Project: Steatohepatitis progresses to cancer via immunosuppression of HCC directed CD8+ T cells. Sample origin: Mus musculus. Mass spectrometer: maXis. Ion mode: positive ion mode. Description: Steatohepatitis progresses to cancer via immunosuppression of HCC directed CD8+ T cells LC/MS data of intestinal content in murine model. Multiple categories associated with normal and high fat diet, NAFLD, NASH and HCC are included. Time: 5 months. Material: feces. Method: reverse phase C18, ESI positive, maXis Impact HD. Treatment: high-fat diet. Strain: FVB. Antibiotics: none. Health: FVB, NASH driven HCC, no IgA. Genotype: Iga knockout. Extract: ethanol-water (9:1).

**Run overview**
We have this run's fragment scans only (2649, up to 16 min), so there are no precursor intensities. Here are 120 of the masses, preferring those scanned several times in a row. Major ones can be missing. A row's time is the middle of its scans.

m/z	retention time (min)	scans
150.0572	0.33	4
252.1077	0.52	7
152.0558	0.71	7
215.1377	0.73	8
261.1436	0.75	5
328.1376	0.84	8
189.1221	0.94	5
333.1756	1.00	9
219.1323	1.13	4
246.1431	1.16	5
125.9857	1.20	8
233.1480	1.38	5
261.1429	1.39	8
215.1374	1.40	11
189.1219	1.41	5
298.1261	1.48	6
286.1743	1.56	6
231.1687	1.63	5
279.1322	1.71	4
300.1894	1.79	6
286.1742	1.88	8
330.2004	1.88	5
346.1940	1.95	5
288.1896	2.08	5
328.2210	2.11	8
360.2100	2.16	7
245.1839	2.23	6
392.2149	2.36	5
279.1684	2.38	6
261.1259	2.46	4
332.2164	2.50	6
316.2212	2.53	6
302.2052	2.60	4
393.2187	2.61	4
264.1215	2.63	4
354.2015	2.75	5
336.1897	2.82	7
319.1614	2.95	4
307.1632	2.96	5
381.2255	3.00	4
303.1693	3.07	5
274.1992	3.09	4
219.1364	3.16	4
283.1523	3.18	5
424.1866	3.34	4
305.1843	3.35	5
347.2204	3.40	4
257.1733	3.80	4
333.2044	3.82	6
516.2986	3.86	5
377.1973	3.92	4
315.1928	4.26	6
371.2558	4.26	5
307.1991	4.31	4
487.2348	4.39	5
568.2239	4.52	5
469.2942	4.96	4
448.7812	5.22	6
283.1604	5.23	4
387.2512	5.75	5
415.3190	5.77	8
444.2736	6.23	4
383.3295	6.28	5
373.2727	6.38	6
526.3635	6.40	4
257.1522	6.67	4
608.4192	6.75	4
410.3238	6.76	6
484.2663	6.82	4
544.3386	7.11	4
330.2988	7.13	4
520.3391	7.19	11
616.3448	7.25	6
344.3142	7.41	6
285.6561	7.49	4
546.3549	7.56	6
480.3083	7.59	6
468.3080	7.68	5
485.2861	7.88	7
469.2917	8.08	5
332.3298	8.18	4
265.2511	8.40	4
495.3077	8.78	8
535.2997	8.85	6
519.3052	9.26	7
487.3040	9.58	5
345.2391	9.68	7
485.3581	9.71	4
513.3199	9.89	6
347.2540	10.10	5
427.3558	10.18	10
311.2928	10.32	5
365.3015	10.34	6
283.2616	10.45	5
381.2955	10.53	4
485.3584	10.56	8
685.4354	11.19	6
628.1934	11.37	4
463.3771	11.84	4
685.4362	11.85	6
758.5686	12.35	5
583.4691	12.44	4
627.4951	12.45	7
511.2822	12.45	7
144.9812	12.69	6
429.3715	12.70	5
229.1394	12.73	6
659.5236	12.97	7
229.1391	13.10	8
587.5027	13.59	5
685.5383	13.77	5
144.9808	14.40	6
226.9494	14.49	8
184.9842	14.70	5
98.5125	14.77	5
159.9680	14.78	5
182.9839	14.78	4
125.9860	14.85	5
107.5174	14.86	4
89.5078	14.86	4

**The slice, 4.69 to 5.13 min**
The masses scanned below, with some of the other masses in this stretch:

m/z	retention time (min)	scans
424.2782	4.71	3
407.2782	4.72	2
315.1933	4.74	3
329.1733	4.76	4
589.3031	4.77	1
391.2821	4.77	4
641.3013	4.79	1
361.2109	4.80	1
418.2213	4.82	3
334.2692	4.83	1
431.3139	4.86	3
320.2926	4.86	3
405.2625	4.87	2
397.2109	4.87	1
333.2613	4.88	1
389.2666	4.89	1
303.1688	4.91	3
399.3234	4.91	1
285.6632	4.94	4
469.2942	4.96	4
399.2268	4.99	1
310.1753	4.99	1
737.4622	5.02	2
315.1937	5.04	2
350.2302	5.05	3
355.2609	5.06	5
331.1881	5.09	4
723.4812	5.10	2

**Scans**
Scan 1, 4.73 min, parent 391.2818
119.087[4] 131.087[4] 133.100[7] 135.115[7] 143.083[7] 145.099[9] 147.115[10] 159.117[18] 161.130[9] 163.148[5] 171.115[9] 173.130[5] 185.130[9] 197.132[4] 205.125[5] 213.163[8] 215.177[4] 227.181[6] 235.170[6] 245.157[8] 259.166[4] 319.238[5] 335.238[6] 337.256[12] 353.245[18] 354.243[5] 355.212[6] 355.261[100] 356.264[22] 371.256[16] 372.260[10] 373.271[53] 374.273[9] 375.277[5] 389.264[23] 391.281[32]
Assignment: Composition C24H39O4+; not identified further.
Peak assignments:
- 131.087 C10H11+
- 133.100 C10H13+
- 135.115 C10H15+
- 143.083 C11H11+
- 145.099 C11H13+
- 147.115 C11H15+
- 159.117 C12H15+
- 161.130 C12H17+
- 163.148 C12H19+
- 171.115 C13H15+
- 173.130 C13H17+
- 185.130 C14H17+
- 197.132 C15H17+
- 213.163 C16H21+
- 215.177 C16H23+
- 235.170 C15H23O2+
- 259.166 C17H23O2+
- 319.238 C24H31+
- 355.261 C24H35O2+ (2 H2O lost)
- 373.271 C24H37O3+ (H2O lost)
- 391.281 C24H39O4+ precursor

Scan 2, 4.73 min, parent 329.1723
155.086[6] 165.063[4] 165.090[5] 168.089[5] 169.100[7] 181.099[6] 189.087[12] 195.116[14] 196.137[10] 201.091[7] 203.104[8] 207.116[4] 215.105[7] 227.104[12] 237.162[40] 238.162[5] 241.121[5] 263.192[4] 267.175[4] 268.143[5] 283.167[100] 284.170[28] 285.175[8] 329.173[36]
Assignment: Composition C20H25O4+; not identified further.
Peak assignments:
- 155.086 C12H11+
- 165.090 C10H13O2+
- 169.100 C13H13+
- 181.099 C14H13+
- 195.116 C15H15+
- 201.091 C13H13O2+
- 203.104 C13H15O2+
- 207.116 C16H15+
- 215.105 C14H15O2+
- 227.104 C15H15O2+
- 237.162 C18H21+ (C2H4O4 lost)
- 241.121 C16H17O2+ (C4H8O2 lost)
- 267.175 C19H23O+ (CH2O3 lost)
- 283.167 C19H23O2+ (CH2O2 lost)
- 329.173 C20H25O4+ precursor

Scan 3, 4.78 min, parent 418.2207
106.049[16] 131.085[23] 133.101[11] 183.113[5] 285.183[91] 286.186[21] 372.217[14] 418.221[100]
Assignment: Composition C23H32NO6+; not identified further.
Peak assignments:
- 106.049 C3H8NO3+
- 131.085 C10H11+
- 133.101 C10H13+
- 285.183 C19H25O2+
- 372.217 C22H30NO4+ (CH2O2 lost)
- 418.221 C23H32NO6+ precursor

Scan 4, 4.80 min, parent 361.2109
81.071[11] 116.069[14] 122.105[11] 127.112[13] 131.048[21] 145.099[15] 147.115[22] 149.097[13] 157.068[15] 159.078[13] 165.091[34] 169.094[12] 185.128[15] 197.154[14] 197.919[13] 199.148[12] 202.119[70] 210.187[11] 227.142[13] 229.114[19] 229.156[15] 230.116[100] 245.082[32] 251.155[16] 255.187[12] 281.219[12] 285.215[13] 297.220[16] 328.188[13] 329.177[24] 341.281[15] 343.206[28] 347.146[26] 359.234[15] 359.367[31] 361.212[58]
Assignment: Ion C20H29N2O4+, likely [M+H]+ of C20H28N2O4; structure open.
Peak assignments:
- 81.071 C6H9+
- 116.069 C5H10NO2+
- 127.112 C8H15O+
- 131.048 C9H7O+
- 145.099 C11H13+
- 147.115 C11H15+
- 149.097 C10H13O+
- 159.078 C11H11O+
- 165.091 C10H13O2+
- 169.094 C8H13N2O2+
- 185.128 C9H17N2O2+
- 197.154 C12H21O2+
- 199.148 C15H19+
- 210.187 C13H24NO+
- 227.142 C16H19O+
- 230.116 C14H16NO2+
- 245.082 C14H13O4+
- 251.155 C17H19N2+
- 255.187 C17H23N2+
- 361.212 C20H29N2O4+ precursor

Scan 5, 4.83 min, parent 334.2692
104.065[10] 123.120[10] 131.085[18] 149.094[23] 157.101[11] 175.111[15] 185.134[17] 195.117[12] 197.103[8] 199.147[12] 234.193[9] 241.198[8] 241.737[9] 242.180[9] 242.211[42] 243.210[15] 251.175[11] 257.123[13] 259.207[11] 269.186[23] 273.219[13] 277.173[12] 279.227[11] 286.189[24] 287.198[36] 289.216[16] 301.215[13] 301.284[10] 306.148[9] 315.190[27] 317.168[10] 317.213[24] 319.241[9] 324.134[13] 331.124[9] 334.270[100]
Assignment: Best ion formula, uncertain: C21H36NO2+. A better scan would help confirm this.

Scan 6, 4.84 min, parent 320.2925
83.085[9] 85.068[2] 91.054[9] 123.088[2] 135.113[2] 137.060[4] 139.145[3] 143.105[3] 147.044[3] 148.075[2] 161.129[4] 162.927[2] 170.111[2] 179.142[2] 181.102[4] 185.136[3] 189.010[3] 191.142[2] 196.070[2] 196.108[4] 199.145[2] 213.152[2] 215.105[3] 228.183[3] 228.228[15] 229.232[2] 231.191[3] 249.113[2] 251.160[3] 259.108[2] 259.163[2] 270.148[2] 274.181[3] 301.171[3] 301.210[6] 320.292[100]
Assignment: Best ion formula, uncertain: C21H38NO+.

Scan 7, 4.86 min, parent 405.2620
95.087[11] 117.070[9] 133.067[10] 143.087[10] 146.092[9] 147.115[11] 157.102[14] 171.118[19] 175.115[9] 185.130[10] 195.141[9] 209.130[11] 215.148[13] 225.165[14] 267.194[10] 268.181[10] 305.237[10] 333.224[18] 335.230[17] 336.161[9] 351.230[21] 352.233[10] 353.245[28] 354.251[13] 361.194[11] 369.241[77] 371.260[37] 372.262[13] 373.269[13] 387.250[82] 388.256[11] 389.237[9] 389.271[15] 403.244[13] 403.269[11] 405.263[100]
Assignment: Composition C24H37O5+; not identified further.
Peak assignments:
- 117.070 C9H9+
- 143.087 C11H11+
- 147.115 C11H15+
- 171.118 C13H15+
- 185.130 C14H17+
- 209.130 C16H17+
- 225.165 C17H21+
- 267.194 C16H27O3+
- 333.224 C24H29O+
- 351.230 C24H31O2+ (3 H2O lost)
- 369.241 C24H33O3+ (2 H2O lost)
- 387.250 C24H35O4+ (H2O lost)
- 405.263 C24H37O5+ precursor

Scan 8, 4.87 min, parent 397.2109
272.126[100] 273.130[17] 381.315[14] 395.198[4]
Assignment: Ion C23H29N2O4+, likely [M+H]+ of C23H28N2O4; structure open. A better scan would help confirm this.
Peak assignments:
- 272.126 C16H18NO3+

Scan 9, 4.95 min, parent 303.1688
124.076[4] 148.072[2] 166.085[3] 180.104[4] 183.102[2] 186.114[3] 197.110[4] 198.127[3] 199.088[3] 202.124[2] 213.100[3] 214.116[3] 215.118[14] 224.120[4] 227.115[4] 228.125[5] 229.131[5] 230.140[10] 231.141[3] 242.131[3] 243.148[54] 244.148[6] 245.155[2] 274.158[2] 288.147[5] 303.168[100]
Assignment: Tentatively CCC1=C(C)C(=O)NC1=Cc1[nH]c(C)c(CCC(=O)O)c1C or a related isomer (C17H22N2O3, [M+H]+).
Peak assignments:
- 124.076 C7H10NO+
- 166.085 C9H12NO2+
- 183.102 C10H15O3+
- 198.127 C14H16N+
- 213.100 C13H13N2O+ (C4H10O2 lost)
- 215.118 C13H15N2O+ (C4H8O2 lost)
- 227.115 C14H15N2O+ (C3H8O2 lost)
- 229.131 C14H17N2O+ (C3H6O2 lost)
- 243.148 C15H19N2O+ (C2H4O2 lost)
- 303.168 C17H23N2O3+ precursor
Ranked candidates for C17H22N2O3 [M+H]+:
- CCC1=C(C)C(=O)NC1=Cc1[nH]c(C)c(CCC(=O)O)c1C: 20%
- CCC1=C(CC)C(=Cc2[nH]cc(CCC(=O)O)c2C)NC1=O: 4%
- CCC1=C(C)C(=O)NC1=Cc1cc(C)c(CCCC(=O)O)[nH]1: 3%
- something else: 73%

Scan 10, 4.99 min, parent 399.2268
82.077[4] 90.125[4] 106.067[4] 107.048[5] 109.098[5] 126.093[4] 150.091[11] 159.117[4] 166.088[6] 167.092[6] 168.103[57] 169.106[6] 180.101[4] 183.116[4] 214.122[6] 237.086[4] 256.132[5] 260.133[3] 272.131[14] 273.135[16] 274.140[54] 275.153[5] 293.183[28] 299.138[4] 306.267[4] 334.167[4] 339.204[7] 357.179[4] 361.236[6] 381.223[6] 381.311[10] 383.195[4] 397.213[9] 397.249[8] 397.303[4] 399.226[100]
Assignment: Ion C23H31N2O4+, likely [M+H]+ of C23H30N2O4; structure open.
Peak assignments:
- 107.048 C7H7O+
- 126.093 C7H12NO+
- 150.091 C9H12NO+
- 159.117 C12H15+
- 168.103 C9H14NO2+
- 180.101 C10H14NO2+
- 183.116 C14H15+
- 214.122 C14H16NO+
- 237.086 C11H13N2O4+
- 256.132 C16H18NO2+
- 274.140 C16H20NO3+
- 293.183 C16H25N2O3+
- 299.138 C17H19N2O3+
- 339.204 C21H27N2O2+ (C2H4O2 lost)
- 357.179 C20H25N2O4+ (C3H6 lost)
- 383.195 C22H27N2O4+ (CH4 lost)
- 399.226 C23H31N2O4+ precursor

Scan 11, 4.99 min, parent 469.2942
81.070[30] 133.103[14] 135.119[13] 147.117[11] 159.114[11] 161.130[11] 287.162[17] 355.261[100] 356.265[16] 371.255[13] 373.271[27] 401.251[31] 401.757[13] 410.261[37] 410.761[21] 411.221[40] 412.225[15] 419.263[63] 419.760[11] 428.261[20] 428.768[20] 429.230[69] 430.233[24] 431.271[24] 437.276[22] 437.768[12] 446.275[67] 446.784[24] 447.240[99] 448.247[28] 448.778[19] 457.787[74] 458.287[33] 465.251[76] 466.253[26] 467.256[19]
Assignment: By mass alone: 81.070 C6H9+.

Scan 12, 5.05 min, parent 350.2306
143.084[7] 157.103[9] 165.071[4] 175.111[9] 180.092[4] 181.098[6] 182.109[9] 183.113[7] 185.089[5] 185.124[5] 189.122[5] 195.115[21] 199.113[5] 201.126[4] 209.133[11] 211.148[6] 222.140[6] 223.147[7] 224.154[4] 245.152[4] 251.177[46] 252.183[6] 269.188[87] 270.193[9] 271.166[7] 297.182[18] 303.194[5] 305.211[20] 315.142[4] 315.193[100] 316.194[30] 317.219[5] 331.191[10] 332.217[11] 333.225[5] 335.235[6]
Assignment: Tentatively CC(C)(O)c1ccc2c(c1)C(O)CC1C(C)(C(=O)O)CCCC21C or a related isomer (C20H28O4, [M+NH4]+).
Peak assignments:
- 143.084 C11H11+
- 175.111 C12H15O+
- 201.126 C14H17O+
- 223.147 C17H19+
- 245.152 C16H21O2+
- 251.177 C19H23+
- 269.188 C19H25O+
- 271.166 C18H23O2+
- 297.182 C20H25O2+ (2 H2O + NH3 lost)
- 303.194 C19H27O3+ (CH5NO lost)
- 305.211 C19H29O3+ (CH3NO lost)
- 315.193 C20H27O3+ (H2O + NH3 lost)
- 332.217 C20H30NO3+ (H2O lost)
Ranked candidates for C20H28O4 [M+NH4]+:
- CC(C)(O)c1ccc2c(c1)C(O)CC1C(C)(C(=O)O)CCCC21C: 27%
- CC(CO)c1ccc2c(c1)C(O)CC1C(C)(C(=O)O)CCCC21C: 12%
- 1beta,7beta-Dihydroxydehydroabietic acid, CC(C)c1ccc2c(c1)C(O)CC1C(C)(C(=O)O)CCC(O)C21C: 5%
- CC(C)(O)c1ccc2c(c1)CCC1C(C)(C(=O)O)CCC(O)C21C: 3%
- CC(O)(CO)c1ccc2c(c1)CCC1C(C)(C(=O)O)CCCC21C: 3%
- something else: 50%

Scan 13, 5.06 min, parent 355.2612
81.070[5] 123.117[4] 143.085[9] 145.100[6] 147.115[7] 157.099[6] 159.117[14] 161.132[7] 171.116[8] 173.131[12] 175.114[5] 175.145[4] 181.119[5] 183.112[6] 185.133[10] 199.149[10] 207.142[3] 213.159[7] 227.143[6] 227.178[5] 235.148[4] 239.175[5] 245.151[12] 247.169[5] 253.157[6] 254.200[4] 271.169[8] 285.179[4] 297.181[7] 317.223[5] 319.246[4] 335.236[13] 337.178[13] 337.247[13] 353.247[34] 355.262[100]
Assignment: Composition C24H35O2+; not identified further. A better scan would help confirm this.
Peak assignments:
- 81.070 C6H9+
- 123.117 C9H15+
- 143.085 C11H11+
- 145.100 C11H13+
- 147.115 C11H15+
- 157.099 C12H13+
- 159.117 C12H15+
- 161.132 C12H17+
- 171.116 C13H15+
- 173.131 C13H17+
- 185.133 C14H17+
- 199.149 C15H19+
- 227.143 C16H19O+
- 227.178 C17H23+
- 245.151 C16H21O2+
- 247.169 C16H23O2+
- 253.157 C18H21O+
- 271.169 C18H23O2+ (C6H12 lost)
- 297.181 C20H25O2+ (C4H10 lost)
- 337.247 C24H33O+ (H2O lost)
- 355.262 C24H35O2+ precursor

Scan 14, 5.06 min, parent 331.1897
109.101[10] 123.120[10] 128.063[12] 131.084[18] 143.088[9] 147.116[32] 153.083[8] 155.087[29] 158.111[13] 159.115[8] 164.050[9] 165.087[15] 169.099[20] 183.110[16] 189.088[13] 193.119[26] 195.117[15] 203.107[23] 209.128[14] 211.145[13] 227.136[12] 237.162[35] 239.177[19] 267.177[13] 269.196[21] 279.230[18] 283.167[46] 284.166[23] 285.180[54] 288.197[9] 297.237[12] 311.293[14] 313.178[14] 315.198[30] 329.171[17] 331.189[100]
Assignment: Ion C20H27O4+, likely [M+H]+ of C20H26O4; structure open.

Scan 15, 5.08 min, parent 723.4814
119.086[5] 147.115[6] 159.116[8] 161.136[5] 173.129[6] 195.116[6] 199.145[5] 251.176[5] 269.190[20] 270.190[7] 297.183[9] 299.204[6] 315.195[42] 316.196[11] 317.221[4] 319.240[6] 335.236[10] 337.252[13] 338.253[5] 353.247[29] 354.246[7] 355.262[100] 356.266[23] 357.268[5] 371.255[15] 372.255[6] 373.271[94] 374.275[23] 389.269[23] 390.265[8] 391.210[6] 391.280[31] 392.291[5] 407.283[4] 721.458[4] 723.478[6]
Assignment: Best ion formula, uncertain: C42H68NaO8+. A better scan would help confirm this.
Peak assignments:
- 119.086 C9H11+
- 195.116 C15H15+
- 269.190 C19H25O+
- 723.478 C42H68NaO8+ precursor

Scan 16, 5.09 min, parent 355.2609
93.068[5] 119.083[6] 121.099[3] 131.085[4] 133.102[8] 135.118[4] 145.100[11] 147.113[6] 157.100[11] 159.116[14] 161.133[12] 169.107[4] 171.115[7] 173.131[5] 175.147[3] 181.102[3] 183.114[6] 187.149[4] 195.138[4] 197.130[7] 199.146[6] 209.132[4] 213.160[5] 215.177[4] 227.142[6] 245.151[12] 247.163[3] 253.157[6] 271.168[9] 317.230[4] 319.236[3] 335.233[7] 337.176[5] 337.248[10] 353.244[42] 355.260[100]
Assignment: Composition C24H35O2+; not identified further. Class: Steroids and steroid derivatives.
Peak assignments:
- 93.068 C7H9+
- 119.083 C9H11+
- 121.099 C9H13+
- 131.085 C10H11+
- 133.102 C10H13+
- 145.100 C11H13+
- 157.100 C12H13+
- 159.116 C12H15+
- 161.133 C12H17+
- 171.115 C13H15+
- 173.131 C13H17+
- 175.147 C13H19+
- 181.102 C14H13+
- 183.114 C14H15+
- 187.149 C14H19+
- 195.138 C12H19O2+
- 197.130 C15H17+
- 199.146 C15H19+
- 209.132 C16H17+
- 215.177 C16H23+
- 227.142 C16H19O+
- 245.151 C16H21O2+
- 253.157 C18H21O+
- 271.168 C18H23O2+ (C6H12 lost)
- 337.248 C24H33O+ (H2O lost)
- 355.260 C24H35O2+ precursor

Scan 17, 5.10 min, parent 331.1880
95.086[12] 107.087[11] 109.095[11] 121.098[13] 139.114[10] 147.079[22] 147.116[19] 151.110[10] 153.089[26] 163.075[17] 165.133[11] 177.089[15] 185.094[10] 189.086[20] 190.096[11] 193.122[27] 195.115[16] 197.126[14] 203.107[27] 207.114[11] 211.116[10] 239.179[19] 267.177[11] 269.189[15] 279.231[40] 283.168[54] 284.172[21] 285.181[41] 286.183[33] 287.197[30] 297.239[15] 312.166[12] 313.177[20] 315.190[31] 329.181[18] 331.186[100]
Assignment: Composition C20H27O4+; not identified further.
Peak assignments:
- 95.086 C7H11+
- 107.087 C8H11+
- 147.079 C10H11O+
- 147.116 C11H15+
- 151.110 C10H15O+
- 153.089 C9H13O2+
- 163.075 C10H11O2+
- 177.089 C11H13O2+
- 185.094 C13H13O+
- 193.122 C12H17O2+
- 195.115 C15H15+
- 203.107 C13H15O2+
- 239.179 C18H23+ (C2H4O4 lost)
- 269.189 C19H25O+ (CH2O3 lost)
- 283.168 C19H23O2+ (CH4O2 lost)
- 285.181 C19H25O2+ (CH2O2 lost)
- 287.197 C19H27O2+ (CO2 lost)
- 313.177 C20H25O3+ (H2O lost)
- 331.186 C20H27O4+ precursor

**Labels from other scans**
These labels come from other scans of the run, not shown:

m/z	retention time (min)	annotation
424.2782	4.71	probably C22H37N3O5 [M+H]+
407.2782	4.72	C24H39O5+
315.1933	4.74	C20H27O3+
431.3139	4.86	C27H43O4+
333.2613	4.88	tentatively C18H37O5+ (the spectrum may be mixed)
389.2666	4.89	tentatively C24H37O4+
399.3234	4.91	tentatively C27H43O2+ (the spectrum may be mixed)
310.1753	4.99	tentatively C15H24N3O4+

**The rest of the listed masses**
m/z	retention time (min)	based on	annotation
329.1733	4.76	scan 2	C20H25O4+
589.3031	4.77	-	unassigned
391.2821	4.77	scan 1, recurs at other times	C24H39O4+ (perhaps background, or a peak's tail)
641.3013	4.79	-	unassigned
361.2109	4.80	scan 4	probably C20H28N2O4 [M+H]+
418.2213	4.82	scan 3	C23H32NO6+
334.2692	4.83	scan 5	tentatively C21H36NO2+
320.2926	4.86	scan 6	tentatively C21H38NO+
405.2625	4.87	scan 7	C24H37O5+
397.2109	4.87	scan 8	probably C23H28N2O4 [M+H]+
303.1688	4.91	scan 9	tentatively CCC1=C(C)C(=O)NC1=Cc1[nH]c(C)c(CCC(=O)O)c1C or an isomer, C17H22N2O3 [M+H]+
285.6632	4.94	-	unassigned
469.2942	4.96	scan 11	unassigned
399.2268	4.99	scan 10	probably C23H30N2O4 [M+H]+
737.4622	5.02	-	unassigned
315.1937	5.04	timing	probably [M+H-H2O]+ of the molecule that gives 350.2302 (C20H28O4)
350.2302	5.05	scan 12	tentatively CC(C)(O)c1ccc2c(c1)C(O)CC1C(C)(C(=O)O)CCCC21C or an isomer, C20H28O4 [M+NH4]+
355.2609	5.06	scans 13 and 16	probably C24H35O2+
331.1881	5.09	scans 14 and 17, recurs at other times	probably C20H26O4 [M+H]+ (perhaps background, or a peak's tail)
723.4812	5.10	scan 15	tentatively C42H68NaO8+

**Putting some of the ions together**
- At 5.05 min, 2 masses probably come from one molecule, tentatively CC(C)(O)c1ccc2c(c1)C(O)CC1C(C)(C(=O)O)CCCC21C or an isomer (C20H28O4): 350.2302 [M+NH4]+ and 315.1937 [M+H-H2O]+.